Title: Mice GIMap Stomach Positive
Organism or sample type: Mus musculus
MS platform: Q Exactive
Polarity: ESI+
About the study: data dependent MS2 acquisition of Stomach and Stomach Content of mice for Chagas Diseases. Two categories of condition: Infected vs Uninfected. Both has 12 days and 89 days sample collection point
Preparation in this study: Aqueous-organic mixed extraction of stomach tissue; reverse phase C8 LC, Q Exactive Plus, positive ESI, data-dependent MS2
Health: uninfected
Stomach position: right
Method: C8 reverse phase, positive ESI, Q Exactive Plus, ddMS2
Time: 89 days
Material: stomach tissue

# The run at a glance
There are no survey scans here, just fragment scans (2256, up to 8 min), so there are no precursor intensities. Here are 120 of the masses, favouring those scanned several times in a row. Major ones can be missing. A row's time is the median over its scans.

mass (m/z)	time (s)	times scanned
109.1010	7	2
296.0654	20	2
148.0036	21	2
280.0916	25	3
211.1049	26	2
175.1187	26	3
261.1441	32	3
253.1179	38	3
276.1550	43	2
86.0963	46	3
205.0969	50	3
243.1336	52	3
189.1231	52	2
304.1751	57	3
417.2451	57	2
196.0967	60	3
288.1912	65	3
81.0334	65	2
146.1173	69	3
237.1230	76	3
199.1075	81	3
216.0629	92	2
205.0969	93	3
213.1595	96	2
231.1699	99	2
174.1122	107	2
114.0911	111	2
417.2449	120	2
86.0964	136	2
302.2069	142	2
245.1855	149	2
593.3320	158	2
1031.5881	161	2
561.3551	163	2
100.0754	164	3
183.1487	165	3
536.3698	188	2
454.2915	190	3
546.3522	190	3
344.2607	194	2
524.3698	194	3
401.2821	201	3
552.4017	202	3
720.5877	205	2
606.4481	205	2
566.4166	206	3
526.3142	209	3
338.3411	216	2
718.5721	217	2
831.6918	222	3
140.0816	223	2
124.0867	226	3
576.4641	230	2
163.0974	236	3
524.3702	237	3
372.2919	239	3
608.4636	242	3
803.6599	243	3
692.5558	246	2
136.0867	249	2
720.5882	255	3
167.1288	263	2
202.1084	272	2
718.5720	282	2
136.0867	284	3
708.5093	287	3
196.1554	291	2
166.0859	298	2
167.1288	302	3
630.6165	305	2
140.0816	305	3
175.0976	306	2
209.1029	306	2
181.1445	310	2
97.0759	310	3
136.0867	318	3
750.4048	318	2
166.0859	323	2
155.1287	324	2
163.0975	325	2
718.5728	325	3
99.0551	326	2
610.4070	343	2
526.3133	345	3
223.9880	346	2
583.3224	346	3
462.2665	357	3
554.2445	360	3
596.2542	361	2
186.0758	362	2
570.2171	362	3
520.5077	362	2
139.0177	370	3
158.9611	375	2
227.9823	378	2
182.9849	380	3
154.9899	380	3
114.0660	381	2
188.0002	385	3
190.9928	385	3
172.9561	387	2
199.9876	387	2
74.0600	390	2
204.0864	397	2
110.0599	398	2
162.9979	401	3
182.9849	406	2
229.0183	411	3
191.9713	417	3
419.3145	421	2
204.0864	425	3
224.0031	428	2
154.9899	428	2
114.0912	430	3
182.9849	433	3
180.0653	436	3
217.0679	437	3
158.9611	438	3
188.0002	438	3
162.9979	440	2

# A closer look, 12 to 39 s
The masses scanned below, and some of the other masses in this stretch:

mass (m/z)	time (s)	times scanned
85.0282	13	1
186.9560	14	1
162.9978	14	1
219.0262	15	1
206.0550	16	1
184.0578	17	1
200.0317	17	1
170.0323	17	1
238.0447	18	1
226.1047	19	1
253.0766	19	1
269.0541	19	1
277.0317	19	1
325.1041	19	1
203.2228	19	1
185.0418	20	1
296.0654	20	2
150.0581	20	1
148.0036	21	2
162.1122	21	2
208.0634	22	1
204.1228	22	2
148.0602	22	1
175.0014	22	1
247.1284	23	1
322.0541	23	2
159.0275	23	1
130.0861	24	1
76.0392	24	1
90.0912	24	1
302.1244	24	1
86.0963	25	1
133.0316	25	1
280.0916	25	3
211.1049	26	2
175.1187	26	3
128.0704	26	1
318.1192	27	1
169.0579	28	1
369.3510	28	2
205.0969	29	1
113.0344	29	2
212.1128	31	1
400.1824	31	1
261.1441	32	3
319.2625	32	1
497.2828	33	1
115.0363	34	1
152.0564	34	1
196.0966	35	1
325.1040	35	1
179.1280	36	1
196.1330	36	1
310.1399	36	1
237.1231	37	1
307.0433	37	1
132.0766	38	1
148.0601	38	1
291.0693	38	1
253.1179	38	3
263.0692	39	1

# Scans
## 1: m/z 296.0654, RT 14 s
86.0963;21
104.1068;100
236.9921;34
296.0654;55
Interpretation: [M+K]+ of C8H20NO6P, probably Glycero-3-phosphocholine, C[N+](C)(C)CCOP(=O)([O-])OCC(O)CO. Class: Glycerophospholipids.
Fragment ions: 86.0963 C5H12N+ | 104.1068 C5H14NO+ choline | 236.9921 C5H11KO6P+ from *CCOP(=O)([O-])OCC(O)CO | 296.0654 C8H20KNO6P+ precursor
Chance of each structure for C8H20NO6P [M+K]+: Glycero-3-phosphocholine, C[N+](C)(C)CCOP(=O)([O-])OCC(O)CO: 87% | none of these: 13%

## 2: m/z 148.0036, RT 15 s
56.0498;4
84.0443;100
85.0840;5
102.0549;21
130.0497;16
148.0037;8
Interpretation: Composition C2H7NNaO3S+; not identified further. Another ion of the same compound would help confirm this. Much of the strong signal is not assigned to this ion.

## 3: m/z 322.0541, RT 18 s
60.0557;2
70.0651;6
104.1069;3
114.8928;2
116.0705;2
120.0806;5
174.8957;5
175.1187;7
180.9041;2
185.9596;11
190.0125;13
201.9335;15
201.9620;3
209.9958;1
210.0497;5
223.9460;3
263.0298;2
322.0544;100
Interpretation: Precursor loses C5H8O4 to 190.0125. Small ions: 120.0806 C8H10N+, 116.0705 C5H10NO2+, 104.1069 C5H14NO+, 70.0651 C4H8N+. No formula scored well. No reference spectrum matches.

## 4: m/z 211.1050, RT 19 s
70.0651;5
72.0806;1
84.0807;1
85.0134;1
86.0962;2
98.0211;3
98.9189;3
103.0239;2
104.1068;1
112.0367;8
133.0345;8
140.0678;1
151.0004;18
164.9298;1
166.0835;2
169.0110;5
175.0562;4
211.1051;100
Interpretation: Likely formula C8H16N2O3 ([M+Na]+, ion C8H16N2NaO3+).

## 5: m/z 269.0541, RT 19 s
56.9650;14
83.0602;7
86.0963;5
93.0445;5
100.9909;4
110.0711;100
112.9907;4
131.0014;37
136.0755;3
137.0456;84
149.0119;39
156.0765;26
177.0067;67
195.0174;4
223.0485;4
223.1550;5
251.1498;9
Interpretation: Reads as metal adduct ion. This scan alone may not settle the call.

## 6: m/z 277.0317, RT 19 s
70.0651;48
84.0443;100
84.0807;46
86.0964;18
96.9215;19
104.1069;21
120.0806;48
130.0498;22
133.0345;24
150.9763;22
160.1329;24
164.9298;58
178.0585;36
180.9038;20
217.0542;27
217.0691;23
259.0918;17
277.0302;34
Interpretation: Small ions: 130.0498 C5H8NO3+, 84.0443 C4H6NO+, 70.0651 C4H8N+. No formula scored well. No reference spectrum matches.

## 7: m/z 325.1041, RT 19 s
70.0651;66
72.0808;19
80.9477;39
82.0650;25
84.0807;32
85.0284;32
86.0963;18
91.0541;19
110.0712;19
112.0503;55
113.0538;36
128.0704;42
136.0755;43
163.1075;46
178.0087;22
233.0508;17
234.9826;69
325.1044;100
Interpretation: Small ions: 136.0755 C8H10NO+, 128.0704 C6H10NO2+, 112.0503 C4H6N3O+, 110.0712 C5H8N3+, 91.0541 C7H7+, 86.0963 C5H12N+, 85.0284 C4H5O2+, 84.0807 C5H10N+, 82.0650 C5H8N+, 72.0808 C4H10N+, 70.0651 C4H8N+. No formula scored well. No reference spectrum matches.

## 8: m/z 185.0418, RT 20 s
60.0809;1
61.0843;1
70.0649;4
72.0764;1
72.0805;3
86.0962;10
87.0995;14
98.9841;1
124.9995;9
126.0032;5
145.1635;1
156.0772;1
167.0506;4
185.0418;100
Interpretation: No formula scored well. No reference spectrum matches.

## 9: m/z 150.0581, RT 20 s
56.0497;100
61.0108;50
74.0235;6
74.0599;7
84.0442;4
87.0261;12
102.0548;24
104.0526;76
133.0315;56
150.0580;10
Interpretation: C5H11NO2S, seen as [M+H]+. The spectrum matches Methionine, C(CSC)C(N)C(=O)O (MSI level 2). Belongs to Organic acids and derivatives > Carboxylic acids and derivatives.
Fragment ions: 56.0497 C3H6N+ (C2H6O2S lost) | 61.0108 C2H5S+ (C3H7NO2 lost) | 74.0235 C2H4NO2+ (C3H8S lost) | 74.0599 C3H8NO+ (C2H4OS lost) | 84.0442 C4H6NO+ | 87.0261 C4H7S+ (CH5NO2 lost) | 102.0548 C4H8NO2+ (CH4S lost) | 104.0526 C4H10NS+ (CH2O2 lost) | 133.0315 C5H9O2S+ (NH3 lost) | 150.0580 C5H12NO2S+ precursor

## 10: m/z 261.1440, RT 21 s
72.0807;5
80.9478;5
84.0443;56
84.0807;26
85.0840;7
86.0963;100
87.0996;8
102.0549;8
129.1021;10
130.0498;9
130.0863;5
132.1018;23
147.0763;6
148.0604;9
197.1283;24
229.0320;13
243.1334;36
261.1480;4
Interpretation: Likely formula C11H20N2O5 ([M+H]+, ion C11H21N2O5+). Class: Carboxylic acids and derivatives. This scan alone may not settle the call.
Fragment ions: 72.0807 C4H10N+ | 84.0443 C4H6NO+ | 84.0807 C5H10N+ | 86.0963 C5H12N+ | 102.0549 C4H8NO2+ | 129.1021 C6H13N2O+ | 130.0498 C5H8NO3+ | 130.0863 C6H12NO2+ | 132.1018 C6H14NO2+ | 147.0763 C5H11N2O3+ | 148.0604 C5H10NO4+ | 197.1283 C10H17N2O2+ (CH2O2 + H2O lost) | 243.1334 C11H19N2O4+ (H2O lost)
Chance of each structure for C11H20N2O5 [M+H]+: Glu-Leu, CC(C)CC(NC(=O)C(N)CCC(=O)O)C(=O)O: 17% | glutamylisoleucine, CCC(C)C(NC(=O)C(N)CCC(=O)O)C(=O)O: 9% | none of these: 74%

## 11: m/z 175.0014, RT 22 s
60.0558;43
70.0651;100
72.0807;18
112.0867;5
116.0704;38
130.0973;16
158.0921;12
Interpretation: No formula scored well. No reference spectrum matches.

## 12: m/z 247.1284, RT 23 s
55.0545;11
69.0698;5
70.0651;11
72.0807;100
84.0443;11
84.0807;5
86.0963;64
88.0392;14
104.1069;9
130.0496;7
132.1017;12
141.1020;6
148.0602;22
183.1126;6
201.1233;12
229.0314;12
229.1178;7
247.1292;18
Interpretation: Likely Val-Glu, CC(C)C(N)C(=O)NC(CCC(=O)O)C(=O)O or a close isomer (C10H18N2O5, [M+H]+). Class: Carboxylic acids and derivatives.
Fragment ions: 55.0545 C4H7+ | 69.0698 C5H9+ | 70.0651 C4H8N+ | 72.0807 C4H10N+ | 84.0443 C4H6NO+ | 84.0807 C5H10N+ | 86.0963 C5H12N+ | 88.0392 C3H6NO2+ | 104.1069 C5H14NO+ | 130.0496 C5H8NO3+ | 132.1017 C6H14NO2+ | 141.1020 C7H13N2O+ | 148.0602 C5H10NO4+ (C5H9NO lost) | 183.1126 C9H15N2O2+ (CH2O2 + H2O lost) | 201.1233 C9H17N2O3+ (CH2O2 lost) | 229.1178 C10H17N2O4+ (H2O lost) | 247.1292 C10H19N2O5+ precursor

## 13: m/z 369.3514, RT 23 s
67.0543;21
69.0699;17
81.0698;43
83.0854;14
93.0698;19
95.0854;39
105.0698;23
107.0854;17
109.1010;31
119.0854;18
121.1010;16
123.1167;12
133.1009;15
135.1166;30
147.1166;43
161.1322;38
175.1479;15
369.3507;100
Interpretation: Level 4: C27H45+.
Fragment ions: 67.0543 C5H7+ | 69.0699 C5H9+ | 81.0698 C6H9+ | 83.0854 C6H11+ | 93.0698 C7H9+ | 95.0854 C7H11+ | 105.0698 C8H9+ | 107.0854 C8H11+ | 109.1010 C8H13+ | 119.0854 C9H11+ | 121.1010 C9H13+ | 123.1167 C9H15+ | 133.1009 C10H13+ | 135.1166 C10H15+ | 147.1166 C11H15+ | 161.1322 C12H17+ | 175.1479 C13H19+ | 369.3507 C27H45+ precursor

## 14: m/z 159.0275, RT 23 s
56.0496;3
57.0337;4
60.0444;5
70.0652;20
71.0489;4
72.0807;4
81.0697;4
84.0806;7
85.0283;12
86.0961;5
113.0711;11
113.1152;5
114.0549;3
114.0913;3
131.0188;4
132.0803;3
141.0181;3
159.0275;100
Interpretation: Precursor loses H2O to 141.0181, C2H2O3 to 85.0283. Small ions: 141.0181 C6H5O4+, 85.0283 C4H5O2+, 71.0489 C4H7O+, 57.0337 C3H5O+. No formula scored well. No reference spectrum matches.

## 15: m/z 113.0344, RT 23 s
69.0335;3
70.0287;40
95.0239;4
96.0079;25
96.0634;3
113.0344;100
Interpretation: Tentatively Uracil, O=c1cc[nH]c(=O)[nH]1 or a related isomer (C4H4N2O2, [M+H]+).
Fragment ions: 70.0287 C3H4NO+ (HNCO lost) | 95.0239 C4H3N2O+ (H2O lost) | 96.0079 C4H2NO2+ (NH3 lost) | 113.0344 C4H5N2O2+ precursor
Chance of each structure for C4H4N2O2 [M+H]+: Uracil, O=c1cc[nH]c(=O)[nH]1: 39% | none of these: 61%

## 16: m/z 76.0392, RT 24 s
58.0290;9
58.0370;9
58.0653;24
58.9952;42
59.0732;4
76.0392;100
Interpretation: Likely formula C2H5NO2 ([M+H]+, ion C2H6NO2+).

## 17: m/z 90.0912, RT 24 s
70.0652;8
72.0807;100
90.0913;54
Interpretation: Tentatively Dimethylethanolamine, CN(C)CCO or a related isomer (C4H11NO, [M+H]+). Class: Organonitrogen compounds.
Fragment ions: 72.0807 C4H10N+ (H2O lost) | 90.0913 C4H12NO+ precursor
Chance of each structure for C4H11NO [M+H]+: Dimethylethanolamine, CN(C)CCO: 45% | none of these: 55%

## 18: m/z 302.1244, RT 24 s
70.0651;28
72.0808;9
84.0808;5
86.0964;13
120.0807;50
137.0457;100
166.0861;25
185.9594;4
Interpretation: Tentative formulas, best first: C14H16N5O3+ 0.89. If right, neutral C14H15N5O3, [M+H]+. Assuming C14H16N5O3+: assigned ions: 166.0861 C9H12NO2+, 137.0457 C5H5N4O+, 120.0807 C8H10N+, 84.0808 C5H10N+, 72.0808 C4H10N+, 70.0651 C4H8N+. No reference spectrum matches.

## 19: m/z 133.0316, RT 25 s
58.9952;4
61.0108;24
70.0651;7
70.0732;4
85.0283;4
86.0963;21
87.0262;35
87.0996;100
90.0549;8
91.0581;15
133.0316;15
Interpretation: Elutes with scan 9, and together they fit one molecule, C5H11NO2S, as [M+H]+ there and [M+H-NH3]+ here. From this scan alone: Precursor loses CH2O2 to 87.0262. No formula scored well. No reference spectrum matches.

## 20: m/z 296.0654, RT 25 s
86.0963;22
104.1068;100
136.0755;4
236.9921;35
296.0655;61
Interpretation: Glycero-3-phosphocholine, C[N+](C)(C)CCOP(=O)([O-])OCC(O)CO; C8H20NO6P, [M+K]+. No standard was run. Class: Glycerophospholipids.
Fragment ions: 86.0963 C5H12N+ | 104.1068 C5H14NO+ choline | 236.9921 C5H11KO6P+ from *CCOP(=O)([O-])OCC(O)CO | 296.0655 C8H20KNO6P+ precursor
Chance of each structure for C8H20NO6P [M+K]+: Glycero-3-phosphocholine, C[N+](C)(C)CCOP(=O)([O-])OCC(O)CO: 94% | none of these: 6%

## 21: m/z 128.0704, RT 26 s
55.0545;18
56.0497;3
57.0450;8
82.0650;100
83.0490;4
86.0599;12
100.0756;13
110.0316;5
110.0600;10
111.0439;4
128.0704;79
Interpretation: Composition C6H10NO2+; not identified further. Class: Carboxylic acids and derivatives.
Fragment ions: 55.0545 C4H7+ (C2H3NO2 lost) | 82.0650 C5H8N+ (CH2O2 lost) | 86.0599 C4H8NO+ (C2H2O lost) | 100.0756 C5H10NO+ (CO lost) | 110.0600 C6H8NO+ (H2O lost) | 128.0704 C6H10NO2+ precursor

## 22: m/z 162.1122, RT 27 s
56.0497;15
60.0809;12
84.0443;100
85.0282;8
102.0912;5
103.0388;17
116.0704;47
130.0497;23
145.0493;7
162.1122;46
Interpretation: Composition C7H16NO3+; not identified further. Class: Organonitrogen compounds.
Fragment ions: 56.0497 C3H6N+ | 60.0809 C3H10N+ | 84.0443 C4H6NO+ | 85.0282 C4H5O2+ | 102.0912 C5H12NO+ (C2H4O2 lost) | 103.0388 C4H7O3+ (C3H9N lost) | 116.0704 C5H10NO2+ (C2H6O lost) | 162.1122 C7H16NO3+ precursor

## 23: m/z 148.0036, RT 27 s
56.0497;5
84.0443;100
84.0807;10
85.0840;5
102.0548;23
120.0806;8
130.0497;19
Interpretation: Composition C2H7NNaO3S+; not identified further. Another ion of the same compound would help confirm this. Much of the strong signal is not assigned to this ion.

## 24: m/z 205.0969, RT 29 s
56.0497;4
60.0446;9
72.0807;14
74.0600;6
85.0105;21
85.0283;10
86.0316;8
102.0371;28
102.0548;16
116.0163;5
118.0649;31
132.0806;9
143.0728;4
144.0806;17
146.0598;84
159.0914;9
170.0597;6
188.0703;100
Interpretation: [M+H]+ of C11H12N2O2. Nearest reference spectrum Tryptophan, c1(CC(N)C(=O)O)c[nH]c2ccccc12; the fit is partial, so an isomer is as likely. Alternative with the same formula: O=C(O)CNCc1c[nH]c2ccccc12.
Fragment ions: 118.0649 C8H8N+ (C3H5NO2 lost) | 132.0806 C9H10N+ (C2H3NO2 lost) | 144.0806 C10H10N+ (CH3NO2 lost) | 146.0598 C9H8NO+ (C2H5NO lost) | 159.0914 C10H11N2+ (CH2O2 lost) | 170.0597 C11H8NO+ (H2O + NH3 lost) | 188.0703 C11H10NO2+ (NH3 lost)

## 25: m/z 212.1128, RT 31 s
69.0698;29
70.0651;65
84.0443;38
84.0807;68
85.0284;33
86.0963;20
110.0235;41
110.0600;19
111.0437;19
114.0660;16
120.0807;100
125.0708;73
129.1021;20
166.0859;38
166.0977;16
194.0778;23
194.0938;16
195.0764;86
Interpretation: Small ions: 129.1021 C6H13N2O+, 125.0708 C6H9N2O+, 114.0660 C4H8N3O+. No formula scored well. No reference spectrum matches.

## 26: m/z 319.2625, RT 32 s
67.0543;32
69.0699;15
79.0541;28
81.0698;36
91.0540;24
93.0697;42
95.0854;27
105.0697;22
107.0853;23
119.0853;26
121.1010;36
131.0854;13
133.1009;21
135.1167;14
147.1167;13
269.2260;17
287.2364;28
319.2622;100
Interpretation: Precursor loses CH4O to 287.2364. Small ions: 147.1167 C11H15+, 135.1167 C10H15+, 133.1009 C10H13+, 131.0854 C10H11+, 121.1010 C9H13+, 119.0853 C9H11+, 107.0853 C8H11+, 105.0697 C8H9+, 95.0854 C7H11+, 93.0697 C7H9+, 91.0540 C7H7+, 81.0698 C6H9+, 79.0541 C6H7+, 69.0699 C5H9+, 67.0543 C5H7+. No formula scored well. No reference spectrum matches.

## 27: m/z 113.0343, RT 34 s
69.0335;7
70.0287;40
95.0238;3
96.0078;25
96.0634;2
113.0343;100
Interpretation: Tentatively Uracil, O=c1cc[nH]c(=O)[nH]1 or a related isomer (C4H4N2O2, [M+H]+). Class: Diazines.
Fragment ions: 70.0287 C3H4NO+ (HNCO lost) | 95.0238 C4H3N2O+ (H2O lost) | 96.0078 C4H2NO2+ (NH3 lost) | 113.0343 C4H5N2O2+ precursor
Chance of each structure for C4H4N2O2 [M+H]+: Uracil, O=c1cc[nH]c(=O)[nH]1: 40% | none of these: 60%

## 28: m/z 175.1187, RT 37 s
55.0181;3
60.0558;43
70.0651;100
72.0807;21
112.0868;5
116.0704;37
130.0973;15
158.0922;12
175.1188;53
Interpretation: Putatively Arginine (C6H14N4O2, [M+H]+): N=C(N)NCCCC(N)C(=O)O. Belongs to Carboxylic acids and derivatives.
Fragment ions: 70.0651 C4H8N+ | 72.0807 C4H10N+ | 112.0868 C5H10N3+ (CH5NO2 lost) | 116.0704 C5H10NO2+ from *CCCC(N)C(=O)O | 130.0973 C5H12N3O+ (CH3NO lost) | 158.0922 C6H12N3O2+ (NH3 lost) | 175.1188 C6H15N4O2+ precursor

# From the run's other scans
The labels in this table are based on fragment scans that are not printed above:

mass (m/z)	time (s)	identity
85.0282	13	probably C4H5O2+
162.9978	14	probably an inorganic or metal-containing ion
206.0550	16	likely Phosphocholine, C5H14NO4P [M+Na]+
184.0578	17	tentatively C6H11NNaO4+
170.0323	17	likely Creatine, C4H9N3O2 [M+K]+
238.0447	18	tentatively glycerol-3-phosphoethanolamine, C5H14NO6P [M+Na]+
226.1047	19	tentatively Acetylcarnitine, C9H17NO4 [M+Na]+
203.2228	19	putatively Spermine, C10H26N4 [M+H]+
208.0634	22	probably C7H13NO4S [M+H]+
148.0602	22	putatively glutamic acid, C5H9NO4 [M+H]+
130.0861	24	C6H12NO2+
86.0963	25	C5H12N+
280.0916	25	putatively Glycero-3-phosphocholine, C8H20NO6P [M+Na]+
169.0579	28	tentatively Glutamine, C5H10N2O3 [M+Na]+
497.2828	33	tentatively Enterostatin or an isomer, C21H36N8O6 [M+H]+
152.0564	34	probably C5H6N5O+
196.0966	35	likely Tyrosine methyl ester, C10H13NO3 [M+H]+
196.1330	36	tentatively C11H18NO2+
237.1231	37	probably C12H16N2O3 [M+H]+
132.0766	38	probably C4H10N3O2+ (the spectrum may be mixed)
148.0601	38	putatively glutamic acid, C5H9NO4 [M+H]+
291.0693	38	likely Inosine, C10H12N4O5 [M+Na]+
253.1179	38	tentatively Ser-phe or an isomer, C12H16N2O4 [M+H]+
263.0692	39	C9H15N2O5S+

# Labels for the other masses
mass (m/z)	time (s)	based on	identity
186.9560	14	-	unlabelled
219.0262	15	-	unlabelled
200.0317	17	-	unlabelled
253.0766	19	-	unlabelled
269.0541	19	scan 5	probably a metal adduct ion
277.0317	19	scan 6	unlabelled
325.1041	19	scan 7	unlabelled
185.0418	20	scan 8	unlabelled
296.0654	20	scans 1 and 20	likely Glycero-3-phosphocholine, C8H20NO6P [M+K]+
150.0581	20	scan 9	putatively Methionine, C5H11NO2S [M+H]+
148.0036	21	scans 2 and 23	probably C2H7NNaO3S+ (the spectrum may be mixed)
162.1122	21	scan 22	C7H16NO3+
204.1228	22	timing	probably [M+H]+ of the molecule that gives 226.1047 (tentatively Acetylcarnitine)
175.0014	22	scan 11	unlabelled
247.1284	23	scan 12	likely Val-Glu or an isomer, C10H18N2O5 [M+H]+
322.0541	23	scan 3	unlabelled
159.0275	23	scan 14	unlabelled
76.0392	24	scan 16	probably C2H5NO2 [M+H]+
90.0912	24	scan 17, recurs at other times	tentatively Dimethylethanolamine or an isomer, C4H11NO [M+H]+ (perhaps background, or a peak's tail)
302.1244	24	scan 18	unlabelled
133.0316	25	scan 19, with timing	probably [M+H-NH3]+ of the molecule that gives 150.0581 (putatively Methionine)
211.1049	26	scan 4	probably C8H16N2O3 [M+Na]+
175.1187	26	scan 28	putatively Arginine, C6H14N4O2 [M+H]+
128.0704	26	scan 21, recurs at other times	C6H10NO2+ (perhaps background, or a peak's tail)
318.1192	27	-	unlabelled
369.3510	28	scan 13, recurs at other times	C27H45+ (perhaps background, or a peak's tail)
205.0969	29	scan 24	tentatively Tryptophan or an isomer, C11H12N2O2 [M+H]+
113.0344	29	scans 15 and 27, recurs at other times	tentatively Uracil or an isomer, C4H4N2O2 [M+H]+ (perhaps background, or a peak's tail)
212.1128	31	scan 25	unlabelled
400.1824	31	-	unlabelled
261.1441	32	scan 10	probably C11H20N2O5 [M+H]+
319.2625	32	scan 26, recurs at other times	unlabelled (perhaps background, or a peak's tail)
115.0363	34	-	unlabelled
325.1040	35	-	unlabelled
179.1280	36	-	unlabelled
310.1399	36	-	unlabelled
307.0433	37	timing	probably [M+K]+ of the molecule that gives 291.0693 (likely Inosine)

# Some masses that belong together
- At 19 s, 2 masses probably come from one molecule, tentatively Acetylcarnitine (C9H17NO4): 226.1047 [M+Na]+ and 204.1228 [M+H]+.
- At 20 s, 2 masses probably come from one molecule, putatively Methionine (C5H11NO2S): 150.0581 [M+H]+ and 133.0316 [M+H-NH3]+.
- At 38 s, 2 masses probably come from one molecule, likely Inosine (C10H12N4O5): 291.0693 [M+Na]+ and 307.0433 [M+K]+.